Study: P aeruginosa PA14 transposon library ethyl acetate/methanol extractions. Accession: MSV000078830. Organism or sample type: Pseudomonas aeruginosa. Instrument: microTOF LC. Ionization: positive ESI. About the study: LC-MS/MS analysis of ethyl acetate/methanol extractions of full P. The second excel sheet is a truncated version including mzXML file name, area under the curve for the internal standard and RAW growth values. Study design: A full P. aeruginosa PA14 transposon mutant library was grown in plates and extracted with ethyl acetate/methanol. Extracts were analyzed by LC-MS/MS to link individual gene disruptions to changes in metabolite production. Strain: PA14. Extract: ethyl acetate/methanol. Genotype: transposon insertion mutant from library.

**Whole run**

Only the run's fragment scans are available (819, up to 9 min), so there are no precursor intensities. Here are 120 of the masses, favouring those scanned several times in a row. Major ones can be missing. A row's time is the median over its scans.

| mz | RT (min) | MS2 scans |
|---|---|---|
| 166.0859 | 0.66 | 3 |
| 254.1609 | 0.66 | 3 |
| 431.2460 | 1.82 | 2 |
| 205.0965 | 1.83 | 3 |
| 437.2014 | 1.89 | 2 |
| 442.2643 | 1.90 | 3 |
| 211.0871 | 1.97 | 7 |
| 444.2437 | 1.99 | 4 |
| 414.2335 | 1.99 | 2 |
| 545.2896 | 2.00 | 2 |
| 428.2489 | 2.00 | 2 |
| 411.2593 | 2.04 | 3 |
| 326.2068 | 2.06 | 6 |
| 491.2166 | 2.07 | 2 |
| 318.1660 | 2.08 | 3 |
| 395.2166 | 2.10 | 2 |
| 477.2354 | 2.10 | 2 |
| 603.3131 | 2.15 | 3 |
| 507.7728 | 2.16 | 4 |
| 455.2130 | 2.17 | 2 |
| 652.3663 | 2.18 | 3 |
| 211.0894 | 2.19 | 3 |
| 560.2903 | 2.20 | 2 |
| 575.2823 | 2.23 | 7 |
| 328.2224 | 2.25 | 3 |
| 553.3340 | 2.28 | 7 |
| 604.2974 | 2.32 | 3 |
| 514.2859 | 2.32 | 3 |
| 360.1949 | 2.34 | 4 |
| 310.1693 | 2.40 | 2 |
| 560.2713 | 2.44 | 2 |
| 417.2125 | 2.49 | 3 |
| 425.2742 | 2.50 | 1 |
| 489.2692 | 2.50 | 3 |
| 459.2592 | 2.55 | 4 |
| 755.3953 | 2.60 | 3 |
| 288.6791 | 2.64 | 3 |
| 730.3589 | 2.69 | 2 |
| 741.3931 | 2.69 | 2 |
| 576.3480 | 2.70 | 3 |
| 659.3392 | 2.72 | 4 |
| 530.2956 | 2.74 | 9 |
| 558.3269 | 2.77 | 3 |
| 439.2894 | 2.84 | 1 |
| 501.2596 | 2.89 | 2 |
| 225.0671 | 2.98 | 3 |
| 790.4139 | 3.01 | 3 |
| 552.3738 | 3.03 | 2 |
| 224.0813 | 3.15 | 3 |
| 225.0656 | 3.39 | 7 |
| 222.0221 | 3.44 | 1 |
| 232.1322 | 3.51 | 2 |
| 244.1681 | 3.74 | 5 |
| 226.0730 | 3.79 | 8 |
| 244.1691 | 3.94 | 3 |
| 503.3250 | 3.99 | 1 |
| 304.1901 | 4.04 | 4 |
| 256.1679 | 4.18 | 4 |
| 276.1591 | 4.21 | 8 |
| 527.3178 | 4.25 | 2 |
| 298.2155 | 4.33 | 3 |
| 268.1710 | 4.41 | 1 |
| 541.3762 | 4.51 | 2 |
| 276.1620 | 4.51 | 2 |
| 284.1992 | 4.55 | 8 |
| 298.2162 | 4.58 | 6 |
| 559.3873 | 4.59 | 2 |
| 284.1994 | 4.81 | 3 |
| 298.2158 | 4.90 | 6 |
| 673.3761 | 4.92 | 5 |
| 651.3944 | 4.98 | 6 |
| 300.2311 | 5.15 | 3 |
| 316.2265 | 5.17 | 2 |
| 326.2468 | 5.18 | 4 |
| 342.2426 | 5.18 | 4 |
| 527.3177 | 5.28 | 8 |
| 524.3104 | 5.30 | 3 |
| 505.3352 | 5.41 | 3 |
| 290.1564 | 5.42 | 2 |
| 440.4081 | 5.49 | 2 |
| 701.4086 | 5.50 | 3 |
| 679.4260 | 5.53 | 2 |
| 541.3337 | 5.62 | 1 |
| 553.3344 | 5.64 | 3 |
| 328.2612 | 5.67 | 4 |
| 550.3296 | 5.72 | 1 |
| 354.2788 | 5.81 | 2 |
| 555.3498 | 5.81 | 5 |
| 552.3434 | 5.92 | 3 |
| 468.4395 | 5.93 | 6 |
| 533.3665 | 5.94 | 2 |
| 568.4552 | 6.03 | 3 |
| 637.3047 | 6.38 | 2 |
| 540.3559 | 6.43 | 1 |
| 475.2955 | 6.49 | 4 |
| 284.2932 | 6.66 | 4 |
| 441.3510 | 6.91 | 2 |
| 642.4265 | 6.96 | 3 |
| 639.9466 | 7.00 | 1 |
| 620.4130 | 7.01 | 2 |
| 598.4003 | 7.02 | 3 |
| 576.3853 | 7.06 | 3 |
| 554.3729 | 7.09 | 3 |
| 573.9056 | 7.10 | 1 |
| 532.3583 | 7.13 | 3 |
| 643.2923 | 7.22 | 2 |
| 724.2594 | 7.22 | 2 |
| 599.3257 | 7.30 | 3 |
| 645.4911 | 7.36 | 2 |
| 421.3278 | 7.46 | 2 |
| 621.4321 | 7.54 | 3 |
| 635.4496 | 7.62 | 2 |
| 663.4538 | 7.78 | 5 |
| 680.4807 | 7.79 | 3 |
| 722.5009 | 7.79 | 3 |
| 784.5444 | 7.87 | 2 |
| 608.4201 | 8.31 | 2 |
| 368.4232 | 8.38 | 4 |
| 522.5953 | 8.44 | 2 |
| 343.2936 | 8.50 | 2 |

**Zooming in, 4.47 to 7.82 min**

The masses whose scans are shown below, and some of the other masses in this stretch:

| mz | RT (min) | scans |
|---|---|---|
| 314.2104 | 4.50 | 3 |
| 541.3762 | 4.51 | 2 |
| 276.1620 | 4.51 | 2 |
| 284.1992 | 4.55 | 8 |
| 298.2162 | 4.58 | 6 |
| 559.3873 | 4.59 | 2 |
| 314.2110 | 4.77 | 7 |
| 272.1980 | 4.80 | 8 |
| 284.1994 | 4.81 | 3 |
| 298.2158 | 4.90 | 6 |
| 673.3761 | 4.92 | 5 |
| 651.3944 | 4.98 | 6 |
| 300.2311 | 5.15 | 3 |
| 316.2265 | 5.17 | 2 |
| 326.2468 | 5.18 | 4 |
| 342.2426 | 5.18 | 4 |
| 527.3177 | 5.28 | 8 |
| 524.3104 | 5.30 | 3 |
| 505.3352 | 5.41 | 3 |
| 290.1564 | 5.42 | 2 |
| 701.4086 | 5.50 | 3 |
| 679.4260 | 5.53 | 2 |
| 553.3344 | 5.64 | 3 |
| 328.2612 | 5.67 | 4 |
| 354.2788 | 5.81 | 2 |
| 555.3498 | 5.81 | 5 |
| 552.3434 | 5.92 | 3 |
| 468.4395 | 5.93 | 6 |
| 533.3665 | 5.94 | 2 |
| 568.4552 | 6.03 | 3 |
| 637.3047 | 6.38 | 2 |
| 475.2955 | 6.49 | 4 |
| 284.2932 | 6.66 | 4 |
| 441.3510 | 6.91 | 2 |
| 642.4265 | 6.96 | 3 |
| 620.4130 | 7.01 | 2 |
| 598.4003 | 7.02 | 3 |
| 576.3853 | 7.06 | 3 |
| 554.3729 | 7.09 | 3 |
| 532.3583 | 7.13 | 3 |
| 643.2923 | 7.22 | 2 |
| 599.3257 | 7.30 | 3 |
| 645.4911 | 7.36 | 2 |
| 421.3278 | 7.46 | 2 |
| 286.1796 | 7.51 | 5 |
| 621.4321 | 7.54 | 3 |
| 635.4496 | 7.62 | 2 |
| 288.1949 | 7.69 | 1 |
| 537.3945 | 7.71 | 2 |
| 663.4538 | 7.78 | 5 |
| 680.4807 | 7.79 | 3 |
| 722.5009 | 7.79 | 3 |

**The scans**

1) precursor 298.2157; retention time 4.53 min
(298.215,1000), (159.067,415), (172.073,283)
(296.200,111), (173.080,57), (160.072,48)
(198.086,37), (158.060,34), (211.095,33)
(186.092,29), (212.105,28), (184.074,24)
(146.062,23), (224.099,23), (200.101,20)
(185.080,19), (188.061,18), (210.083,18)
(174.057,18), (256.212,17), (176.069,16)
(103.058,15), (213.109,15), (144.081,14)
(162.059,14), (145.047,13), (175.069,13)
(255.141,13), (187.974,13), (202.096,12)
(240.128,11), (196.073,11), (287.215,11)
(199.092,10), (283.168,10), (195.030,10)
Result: Ion formula probably C20H28NO+. A better scan would help confirm this.

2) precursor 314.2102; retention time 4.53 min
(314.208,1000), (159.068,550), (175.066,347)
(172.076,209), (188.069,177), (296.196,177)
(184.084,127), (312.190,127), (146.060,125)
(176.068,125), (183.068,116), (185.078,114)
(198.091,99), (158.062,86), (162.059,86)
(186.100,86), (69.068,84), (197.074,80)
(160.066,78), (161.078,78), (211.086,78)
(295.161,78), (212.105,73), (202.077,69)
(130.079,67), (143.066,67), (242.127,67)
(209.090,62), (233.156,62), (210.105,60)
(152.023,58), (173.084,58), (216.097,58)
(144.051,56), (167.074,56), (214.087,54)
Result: Mass differences fit H2O to 296.196. Fragments: 188.069 C11H10NO2+, 172.076 C11H10NO+. Ion formula probably C20H28NO2+.

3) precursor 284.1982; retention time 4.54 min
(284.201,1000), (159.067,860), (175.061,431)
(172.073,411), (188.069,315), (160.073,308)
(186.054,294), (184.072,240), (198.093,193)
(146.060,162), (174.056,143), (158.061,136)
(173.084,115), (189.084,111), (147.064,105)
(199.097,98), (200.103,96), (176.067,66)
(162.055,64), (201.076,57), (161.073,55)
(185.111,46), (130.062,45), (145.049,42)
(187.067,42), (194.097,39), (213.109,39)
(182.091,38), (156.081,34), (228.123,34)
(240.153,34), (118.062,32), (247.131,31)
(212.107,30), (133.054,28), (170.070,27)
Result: Fragments: 198.093 C13H12NO+, 158.061 C10H8NO+, 146.060 C9H8NO+. C19H26NO+; most likely C19H25NO as [M+H]+. No structure assigned.

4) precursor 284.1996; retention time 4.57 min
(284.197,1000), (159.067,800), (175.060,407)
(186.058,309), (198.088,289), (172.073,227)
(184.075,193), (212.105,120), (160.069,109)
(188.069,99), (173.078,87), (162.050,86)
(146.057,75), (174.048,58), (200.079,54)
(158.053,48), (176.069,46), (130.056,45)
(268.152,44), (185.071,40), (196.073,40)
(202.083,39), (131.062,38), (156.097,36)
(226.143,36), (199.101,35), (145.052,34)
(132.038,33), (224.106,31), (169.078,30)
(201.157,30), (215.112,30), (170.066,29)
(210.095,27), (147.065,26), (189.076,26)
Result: Ion formula probably C19H26NO+. A better scan would help confirm this.

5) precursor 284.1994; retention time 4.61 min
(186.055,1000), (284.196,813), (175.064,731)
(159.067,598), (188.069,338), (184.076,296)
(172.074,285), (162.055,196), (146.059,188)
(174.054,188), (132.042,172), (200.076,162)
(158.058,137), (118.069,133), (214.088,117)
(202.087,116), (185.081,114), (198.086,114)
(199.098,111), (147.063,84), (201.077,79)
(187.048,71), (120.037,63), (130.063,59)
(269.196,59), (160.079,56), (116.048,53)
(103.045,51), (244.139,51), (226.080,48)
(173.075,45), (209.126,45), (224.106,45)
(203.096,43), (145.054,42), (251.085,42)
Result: Reads as calcium adduct ion (CaC13H30N3O+).

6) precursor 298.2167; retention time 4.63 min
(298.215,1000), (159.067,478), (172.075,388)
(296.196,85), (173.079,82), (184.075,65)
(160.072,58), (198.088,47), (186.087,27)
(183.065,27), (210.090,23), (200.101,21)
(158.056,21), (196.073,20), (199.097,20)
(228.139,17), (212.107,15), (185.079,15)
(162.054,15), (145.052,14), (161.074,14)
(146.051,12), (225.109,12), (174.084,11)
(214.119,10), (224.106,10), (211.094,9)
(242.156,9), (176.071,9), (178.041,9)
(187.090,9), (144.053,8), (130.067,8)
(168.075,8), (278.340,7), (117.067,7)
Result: Assigned product ions: 184.075 C12H10NO+, 172.075 C11H10NO+. Tentatively CCCCCCCCC=CCc1cc(=O)c2ccccc2[nH]1 or a related isomer (C20H27NO, [M+H]+). Class: Quinolines and derivatives.

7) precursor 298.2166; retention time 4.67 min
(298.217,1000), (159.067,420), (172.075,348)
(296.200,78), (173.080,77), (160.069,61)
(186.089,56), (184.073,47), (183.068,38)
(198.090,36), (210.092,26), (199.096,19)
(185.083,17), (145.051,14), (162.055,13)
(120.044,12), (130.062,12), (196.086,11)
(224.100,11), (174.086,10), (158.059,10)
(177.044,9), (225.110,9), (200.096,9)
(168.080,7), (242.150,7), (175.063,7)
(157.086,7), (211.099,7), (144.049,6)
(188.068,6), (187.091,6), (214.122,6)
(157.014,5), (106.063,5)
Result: Fragments: 198.090 C13H12NO+, 186.089 C12H12NO+, 172.075 C11H10NO+. Tentatively CCCCCCCCC=CCc1cc(=O)c2ccccc2[nH]1 or a related isomer (C20H27NO, [M+H]+).

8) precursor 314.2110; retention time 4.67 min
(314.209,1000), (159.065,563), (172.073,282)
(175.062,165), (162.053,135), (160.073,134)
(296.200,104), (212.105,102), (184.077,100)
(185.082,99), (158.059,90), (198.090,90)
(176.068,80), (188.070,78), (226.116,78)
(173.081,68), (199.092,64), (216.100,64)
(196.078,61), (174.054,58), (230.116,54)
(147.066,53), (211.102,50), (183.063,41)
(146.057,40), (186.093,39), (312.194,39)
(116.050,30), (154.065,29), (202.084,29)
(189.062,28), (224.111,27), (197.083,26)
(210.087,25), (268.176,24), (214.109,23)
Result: Mass differences fit H2O to 296.200. Assigned product ions: 296.200 C20H26NO+, 212.105 C14H14NO+, 198.090 C13H12NO+, 188.070 C11H10NO2+, 184.077 C12H10NO+, 158.059 C10H8NO+. C20H28NO2+; most likely C20H27NO2 as [M+H]+. No structure assigned.

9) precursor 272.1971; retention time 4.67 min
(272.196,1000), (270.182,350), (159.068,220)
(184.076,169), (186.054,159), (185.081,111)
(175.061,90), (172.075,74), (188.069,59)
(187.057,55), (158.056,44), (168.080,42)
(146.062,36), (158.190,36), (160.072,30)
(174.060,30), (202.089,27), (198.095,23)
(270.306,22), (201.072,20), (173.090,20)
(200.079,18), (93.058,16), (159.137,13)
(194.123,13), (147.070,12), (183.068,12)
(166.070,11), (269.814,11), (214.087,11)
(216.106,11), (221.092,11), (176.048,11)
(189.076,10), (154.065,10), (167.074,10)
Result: Reads as magnesium adduct ion (MgC13H27N3Na+).

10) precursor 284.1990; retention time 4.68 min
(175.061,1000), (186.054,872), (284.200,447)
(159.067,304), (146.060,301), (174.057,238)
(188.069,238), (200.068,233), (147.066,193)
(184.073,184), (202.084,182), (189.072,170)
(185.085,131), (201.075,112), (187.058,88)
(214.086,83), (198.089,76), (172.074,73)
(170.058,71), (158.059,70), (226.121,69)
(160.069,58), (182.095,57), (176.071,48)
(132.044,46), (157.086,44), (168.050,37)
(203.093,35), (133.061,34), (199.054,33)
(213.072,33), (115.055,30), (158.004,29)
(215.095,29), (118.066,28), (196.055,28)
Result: Reads as calcium adduct ion (CaC13H30N3O+).

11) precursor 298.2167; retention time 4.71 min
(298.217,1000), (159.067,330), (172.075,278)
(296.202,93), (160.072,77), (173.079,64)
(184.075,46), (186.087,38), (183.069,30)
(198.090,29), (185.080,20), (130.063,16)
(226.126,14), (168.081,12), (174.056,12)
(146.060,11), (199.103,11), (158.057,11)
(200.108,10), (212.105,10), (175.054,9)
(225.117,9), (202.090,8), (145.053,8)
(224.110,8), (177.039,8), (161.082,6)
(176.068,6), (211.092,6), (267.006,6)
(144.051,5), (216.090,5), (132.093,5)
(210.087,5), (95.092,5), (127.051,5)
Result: Peaks explained: 198.090 C13H12NO+, 184.075 C12H10NO+, 172.075 C11H10NO+. Tentatively CCCCCCCCC=CCc1cc(=O)c2ccccc2[nH]1 or a related isomer (C20H27NO, [M+H]+).

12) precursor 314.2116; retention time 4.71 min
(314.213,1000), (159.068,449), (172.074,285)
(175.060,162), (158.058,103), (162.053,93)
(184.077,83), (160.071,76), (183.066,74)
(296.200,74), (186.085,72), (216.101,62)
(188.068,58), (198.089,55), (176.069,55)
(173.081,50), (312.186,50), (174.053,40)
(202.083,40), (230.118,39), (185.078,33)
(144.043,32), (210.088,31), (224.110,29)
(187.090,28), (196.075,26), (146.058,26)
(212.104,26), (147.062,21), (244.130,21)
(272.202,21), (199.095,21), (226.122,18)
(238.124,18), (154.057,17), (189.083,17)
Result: Mass differences fit H2O to 296.200. Fragment formulas: 296.200 C20H26NO+, 216.101 C13H14NO2+, 188.068 C11H10NO2+, 184.077 C12H10NO+, 176.069 C10H10NO2+, 162.053 C9H8NO2+. C20H28NO2+; most likely C20H27NO2 as [M+H]+. No structure assigned.

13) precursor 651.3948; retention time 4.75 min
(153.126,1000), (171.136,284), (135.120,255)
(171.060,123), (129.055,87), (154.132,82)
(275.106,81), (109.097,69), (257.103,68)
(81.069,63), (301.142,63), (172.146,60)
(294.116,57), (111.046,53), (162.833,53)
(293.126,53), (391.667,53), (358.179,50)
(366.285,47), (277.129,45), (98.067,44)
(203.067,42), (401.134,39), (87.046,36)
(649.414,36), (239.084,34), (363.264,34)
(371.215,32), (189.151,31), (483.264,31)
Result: Fragment formulas: 171.136 C10H19O2+, 153.126 C10H17O+, 129.055 C6H9O3+. Tentatively Rha-Rha-C10-C10, CCCCCCCC(CC(=O)O)OC(=O)CC(CCCCCCC)OC1OC(C)C(O)C(O)C1OC1OC(C)C(O)C(O)C1O or a related isomer (C32H58O13, [M+H]+).

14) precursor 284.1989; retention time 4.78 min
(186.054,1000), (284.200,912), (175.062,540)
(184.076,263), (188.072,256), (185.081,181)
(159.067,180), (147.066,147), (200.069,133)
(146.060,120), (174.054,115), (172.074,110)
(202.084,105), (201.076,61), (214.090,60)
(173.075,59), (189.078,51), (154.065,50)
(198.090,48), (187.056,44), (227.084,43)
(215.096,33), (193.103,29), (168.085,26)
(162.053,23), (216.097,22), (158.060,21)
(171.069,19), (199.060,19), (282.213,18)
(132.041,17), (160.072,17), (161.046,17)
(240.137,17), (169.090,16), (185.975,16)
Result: Reads as calcium adduct ion (CaC13H30N3O+).

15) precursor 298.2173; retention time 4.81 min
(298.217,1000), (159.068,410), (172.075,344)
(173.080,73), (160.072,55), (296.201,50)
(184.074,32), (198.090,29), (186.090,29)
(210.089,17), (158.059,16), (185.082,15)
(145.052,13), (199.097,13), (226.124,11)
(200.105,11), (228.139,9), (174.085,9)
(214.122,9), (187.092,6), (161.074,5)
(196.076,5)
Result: Peaks explained: 198.090 C13H12NO+, 186.090 C12H12NO+, 172.075 C11H10NO+, 158.059 C10H8NO+. Tentatively CCCCCCCCC=CCc1cc(=O)c2ccccc2[nH]1 or a related isomer (C20H27NO, [M+H]+). Class: Quinolines and derivatives.

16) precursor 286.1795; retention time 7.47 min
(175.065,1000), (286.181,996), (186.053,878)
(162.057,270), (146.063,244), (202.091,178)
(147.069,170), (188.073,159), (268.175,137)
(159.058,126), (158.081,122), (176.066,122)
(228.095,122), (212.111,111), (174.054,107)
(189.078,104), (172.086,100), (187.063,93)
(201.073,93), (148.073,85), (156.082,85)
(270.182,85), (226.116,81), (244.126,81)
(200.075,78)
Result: Assigned ions: 188.073 C11H10NO2+, 186.053 C11H8NO2+. C18H24NO2+; most likely C18H23NO2 as [M+H]+. No structure assigned.
Possible structures for C18H23NO2 [M+H]+ (probability):
  0.29 1-hydroxy-2-(non-1-en-1-yl)quinolin-4-one, CCCCCCCC=Cc1cc(=O)c2ccccc2n1O
  0.06 1-hydroxy-2-[(E)-non-2-enyl]quinolin-4-one, CCCCCCC=CCc1cc(=O)c2ccccc2n1O
  0.04 3-(3-cyclohexylpropyl)-4-hydroxy-1H-quinolin-2-one, O=c1[nH]c2ccccc2c(O)c1CCCC1CCCCC1
  0.61 not listed

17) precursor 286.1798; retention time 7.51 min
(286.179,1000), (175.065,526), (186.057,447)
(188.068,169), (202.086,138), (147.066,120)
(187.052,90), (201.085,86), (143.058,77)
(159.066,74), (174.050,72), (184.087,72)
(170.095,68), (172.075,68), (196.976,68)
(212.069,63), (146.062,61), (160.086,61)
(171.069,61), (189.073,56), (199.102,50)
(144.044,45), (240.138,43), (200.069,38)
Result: Fragments: 202.086 C12H12NO2+, 170.095 C12H12N+. C18H24NO2+; most likely C18H23NO2 as [M+H]+. No structure assigned. Some main peaks are unassigned, so the spectrum may be mixed.

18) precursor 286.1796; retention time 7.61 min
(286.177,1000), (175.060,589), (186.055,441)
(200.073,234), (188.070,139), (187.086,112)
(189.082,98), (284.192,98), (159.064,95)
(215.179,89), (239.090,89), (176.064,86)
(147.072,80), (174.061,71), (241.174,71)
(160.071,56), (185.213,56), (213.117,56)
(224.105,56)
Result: Fragment formulas: 215.179 C16H23+, 200.073 C12H10NO2+, 188.070 C11H10NO2+, 186.055 C11H8NO2+. Ion formula probably C18H24NO2+.

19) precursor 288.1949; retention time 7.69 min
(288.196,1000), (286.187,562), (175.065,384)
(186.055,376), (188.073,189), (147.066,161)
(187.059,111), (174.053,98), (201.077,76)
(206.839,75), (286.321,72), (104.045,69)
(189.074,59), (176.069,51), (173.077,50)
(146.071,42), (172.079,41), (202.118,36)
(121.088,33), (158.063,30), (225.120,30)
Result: Ion formula probably C18H26NO2+. A better scan would help confirm this.

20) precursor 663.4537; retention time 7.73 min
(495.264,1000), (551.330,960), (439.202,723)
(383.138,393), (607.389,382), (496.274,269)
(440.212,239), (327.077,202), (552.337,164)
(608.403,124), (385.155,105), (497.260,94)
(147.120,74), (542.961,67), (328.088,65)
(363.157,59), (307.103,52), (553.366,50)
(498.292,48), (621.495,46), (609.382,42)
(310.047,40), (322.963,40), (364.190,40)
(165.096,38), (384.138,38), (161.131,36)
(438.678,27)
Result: Mass differences fit C4H8 to 607.389. Assigned product ions: 607.389 C38H56O4P+, 551.330 C34H48O4P+, 495.264 C30H40O4P+, 439.202 C26H32O4P+, 385.155 C22H26O4P+, 383.138 C22H24O4P+. Likely Tris(2,4-di-tert-butylphenyl)phosphate, CC(C)(C)c1ccc(OP(=O)(Oc2ccc(C(C)(C)C)cc2C(C)(C)C)Oc2ccc(C(C)(C)C)cc2C(C)(C)C)c(C(C)(C)C)c1 (C42H63O4P, [M+H]+). Class: Organic phosphoric acids and derivatives.
Possible structures for C42H63O4P [M+H]+ (probability):
  0.76 Tris(2,4-di-tert-butylphenyl)phosphate, CC(C)(C)c1ccc(OP(=O)(Oc2ccc(C(C)(C)C)cc2C(C)(C)C)Oc2ccc(C(C)(C)C)cc2C(C)(C)C)c(C(C)(C)C)c1
  0.24 not listed

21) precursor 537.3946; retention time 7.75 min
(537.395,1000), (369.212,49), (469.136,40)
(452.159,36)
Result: Ion formula probably C35H53O4+.

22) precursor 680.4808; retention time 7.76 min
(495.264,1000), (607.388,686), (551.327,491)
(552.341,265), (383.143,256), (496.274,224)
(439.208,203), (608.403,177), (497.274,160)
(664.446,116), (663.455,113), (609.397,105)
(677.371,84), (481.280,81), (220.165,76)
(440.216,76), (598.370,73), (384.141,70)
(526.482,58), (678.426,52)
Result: Elutes with scan 20, and together they fit one molecule, C42H63O4P, as [M+H]+ there and [M+NH4]+ here. Mass differences fit NH3 to 663.455. Assigned product ions: 607.388 C38H56O4P+, 551.327 C34H48O4P+, 495.264 C30H40O4P+. Likely Tris(2,4-di-tert-butylphenyl)phosphate, CC(C)(C)c1ccc(OP(=O)(Oc2ccc(C(C)(C)C)cc2C(C)(C)C)Oc2ccc(C(C)(C)C)cc2C(C)(C)C)c(C(C)(C)C)c1 (C42H63O4P, [M+NH4]+).
Possible structures for C42H63O4P [M+NH4]+ (probability):
  0.77 Tris(2,4-di-tert-butylphenyl)phosphate, CC(C)(C)c1ccc(OP(=O)(Oc2ccc(C(C)(C)C)cc2C(C)(C)C)Oc2ccc(C(C)(C)C)cc2C(C)(C)C)c(C(C)(C)C)c1
  0.23 not listed

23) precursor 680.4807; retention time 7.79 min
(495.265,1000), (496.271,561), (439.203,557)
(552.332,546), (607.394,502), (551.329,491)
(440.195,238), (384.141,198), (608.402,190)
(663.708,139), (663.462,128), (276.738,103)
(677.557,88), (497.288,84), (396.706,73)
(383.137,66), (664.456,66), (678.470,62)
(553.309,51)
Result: Elutes with scan 20, and together they fit one molecule, C42H63O4P, as [M+H]+ there and [M+NH4]+ here. That would make the ion C42H67NO4P+.

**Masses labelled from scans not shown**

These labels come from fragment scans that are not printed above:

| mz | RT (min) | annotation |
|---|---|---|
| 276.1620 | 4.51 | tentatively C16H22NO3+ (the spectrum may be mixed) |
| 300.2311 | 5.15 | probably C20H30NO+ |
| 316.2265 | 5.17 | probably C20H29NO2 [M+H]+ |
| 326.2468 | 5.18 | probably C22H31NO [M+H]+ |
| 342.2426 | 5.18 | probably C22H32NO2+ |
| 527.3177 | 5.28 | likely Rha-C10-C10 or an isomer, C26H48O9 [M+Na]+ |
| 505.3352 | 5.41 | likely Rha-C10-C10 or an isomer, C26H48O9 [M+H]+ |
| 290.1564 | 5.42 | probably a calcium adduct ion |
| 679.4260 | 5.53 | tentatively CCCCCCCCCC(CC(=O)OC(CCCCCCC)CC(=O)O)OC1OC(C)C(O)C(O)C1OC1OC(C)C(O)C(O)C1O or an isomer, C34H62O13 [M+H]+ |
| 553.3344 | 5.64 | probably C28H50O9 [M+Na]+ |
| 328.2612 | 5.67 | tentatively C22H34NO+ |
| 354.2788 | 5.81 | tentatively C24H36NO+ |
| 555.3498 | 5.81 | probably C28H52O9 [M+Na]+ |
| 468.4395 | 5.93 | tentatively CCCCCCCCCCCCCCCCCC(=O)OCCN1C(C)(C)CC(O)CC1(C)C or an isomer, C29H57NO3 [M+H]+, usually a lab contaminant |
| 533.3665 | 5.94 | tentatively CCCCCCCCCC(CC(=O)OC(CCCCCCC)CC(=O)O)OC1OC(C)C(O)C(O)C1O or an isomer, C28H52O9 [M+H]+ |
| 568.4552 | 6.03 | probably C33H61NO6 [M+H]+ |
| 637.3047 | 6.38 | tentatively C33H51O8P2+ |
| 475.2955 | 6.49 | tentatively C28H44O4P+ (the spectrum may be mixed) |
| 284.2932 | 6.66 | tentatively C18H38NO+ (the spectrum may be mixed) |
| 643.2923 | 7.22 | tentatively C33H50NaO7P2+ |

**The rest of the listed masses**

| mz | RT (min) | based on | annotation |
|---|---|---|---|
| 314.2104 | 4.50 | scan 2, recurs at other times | tentatively C20H28NO2+ (perhaps background, or a peak's tail) |
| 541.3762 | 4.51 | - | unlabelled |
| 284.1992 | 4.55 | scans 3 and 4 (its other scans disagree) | probably C19H25NO [M+H]+ |
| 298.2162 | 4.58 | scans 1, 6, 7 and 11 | tentatively CCCCCCCCC=CCc1cc(=O)c2ccccc2[nH]1 or an isomer, C20H27NO [M+H]+ |
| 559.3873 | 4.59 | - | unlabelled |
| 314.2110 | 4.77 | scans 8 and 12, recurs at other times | probably C20H27NO2 [M+H]+ (perhaps background, or a peak's tail) |
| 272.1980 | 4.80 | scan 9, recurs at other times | probably a magnesium adduct ion (perhaps background, or a peak's tail) |
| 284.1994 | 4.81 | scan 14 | probably a calcium adduct ion |
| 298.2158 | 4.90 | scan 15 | tentatively CCCCCCCCC=CCc1cc(=O)c2ccccc2[nH]1 or an isomer, C20H27NO [M+H]+ |
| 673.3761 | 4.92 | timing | probably [M+Na]+ of the molecule that gives 651.3944 (tentatively Rha-Rha-C10-C10 or an isomer) |
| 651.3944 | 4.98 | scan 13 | tentatively Rha-Rha-C10-C10 or an isomer, C32H58O13 [M+H]+ |
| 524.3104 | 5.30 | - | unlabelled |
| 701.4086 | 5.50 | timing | probably [M+Na]+ of the molecule that gives 679.4260 (C34H62O13) |
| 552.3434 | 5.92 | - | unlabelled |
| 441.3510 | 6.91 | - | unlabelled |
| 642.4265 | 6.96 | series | probably a PEG-type polymer or detergent, in a series with steps of C2H4O |
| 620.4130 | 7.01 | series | probably a PEG-type polymer or detergent, in a series with steps of C2H4O |
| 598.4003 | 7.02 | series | probably a PEG-type polymer or detergent, in a series with steps of C2H4O |
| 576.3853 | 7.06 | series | probably a PEG-type polymer or detergent, in a series with steps of C2H4O |
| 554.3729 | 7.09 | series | probably a PEG-type polymer or detergent, in a series with steps of C2H4O |
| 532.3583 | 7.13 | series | probably a PEG-type polymer or detergent, in a series with steps of C2H4O |
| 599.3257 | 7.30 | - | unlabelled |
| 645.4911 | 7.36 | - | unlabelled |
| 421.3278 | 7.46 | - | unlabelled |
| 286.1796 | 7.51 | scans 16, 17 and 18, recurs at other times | probably C18H23NO2 [M+H]+ (perhaps background, or a peak's tail) |
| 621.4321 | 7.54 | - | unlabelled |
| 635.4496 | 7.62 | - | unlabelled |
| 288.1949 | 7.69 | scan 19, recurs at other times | tentatively C18H26NO2+ (perhaps background, or a peak's tail) |
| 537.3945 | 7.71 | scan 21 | tentatively C35H53O4+ |
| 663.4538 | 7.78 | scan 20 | likely Tris(2,4-di-tert-butylphenyl)phosphate, C42H63O4P [M+H]+, usually a lab contaminant |
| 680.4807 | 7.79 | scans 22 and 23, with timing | probably [M+NH4]+ of the molecule that gives 663.4538 (likely Tris(2,4-di-tert-butylphenyl)phosphate), usually a lab contaminant |
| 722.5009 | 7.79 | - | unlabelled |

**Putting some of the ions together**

- At 4.98 min, 2 masses probably come from one molecule, tentatively Rha-Rha-C10-C10 or an isomer (C32H58O13): 651.3944 [M+H]+ and 673.3761 [M+Na]+.
- At 5.53 min, 2 masses probably come from one molecule, tentatively CCCCCCCCCC(CC(=O)OC(CCCCCCC)CC(=O)O)OC1OC(C)C(O)C(O)C1OC1OC(C)C(O)C(O)C1O or an isomer (C34H62O13): 679.4260 [M+H]+ and 701.4086 [M+Na]+.
- At 7.78 min, 2 masses probably come from one molecule, likely Tris(2,4-di-tert-butylphenyl)phosphate (C42H63O4P), usually a lab contaminant: 663.4538 [M+H]+ and 680.4807 [M+NH4]+.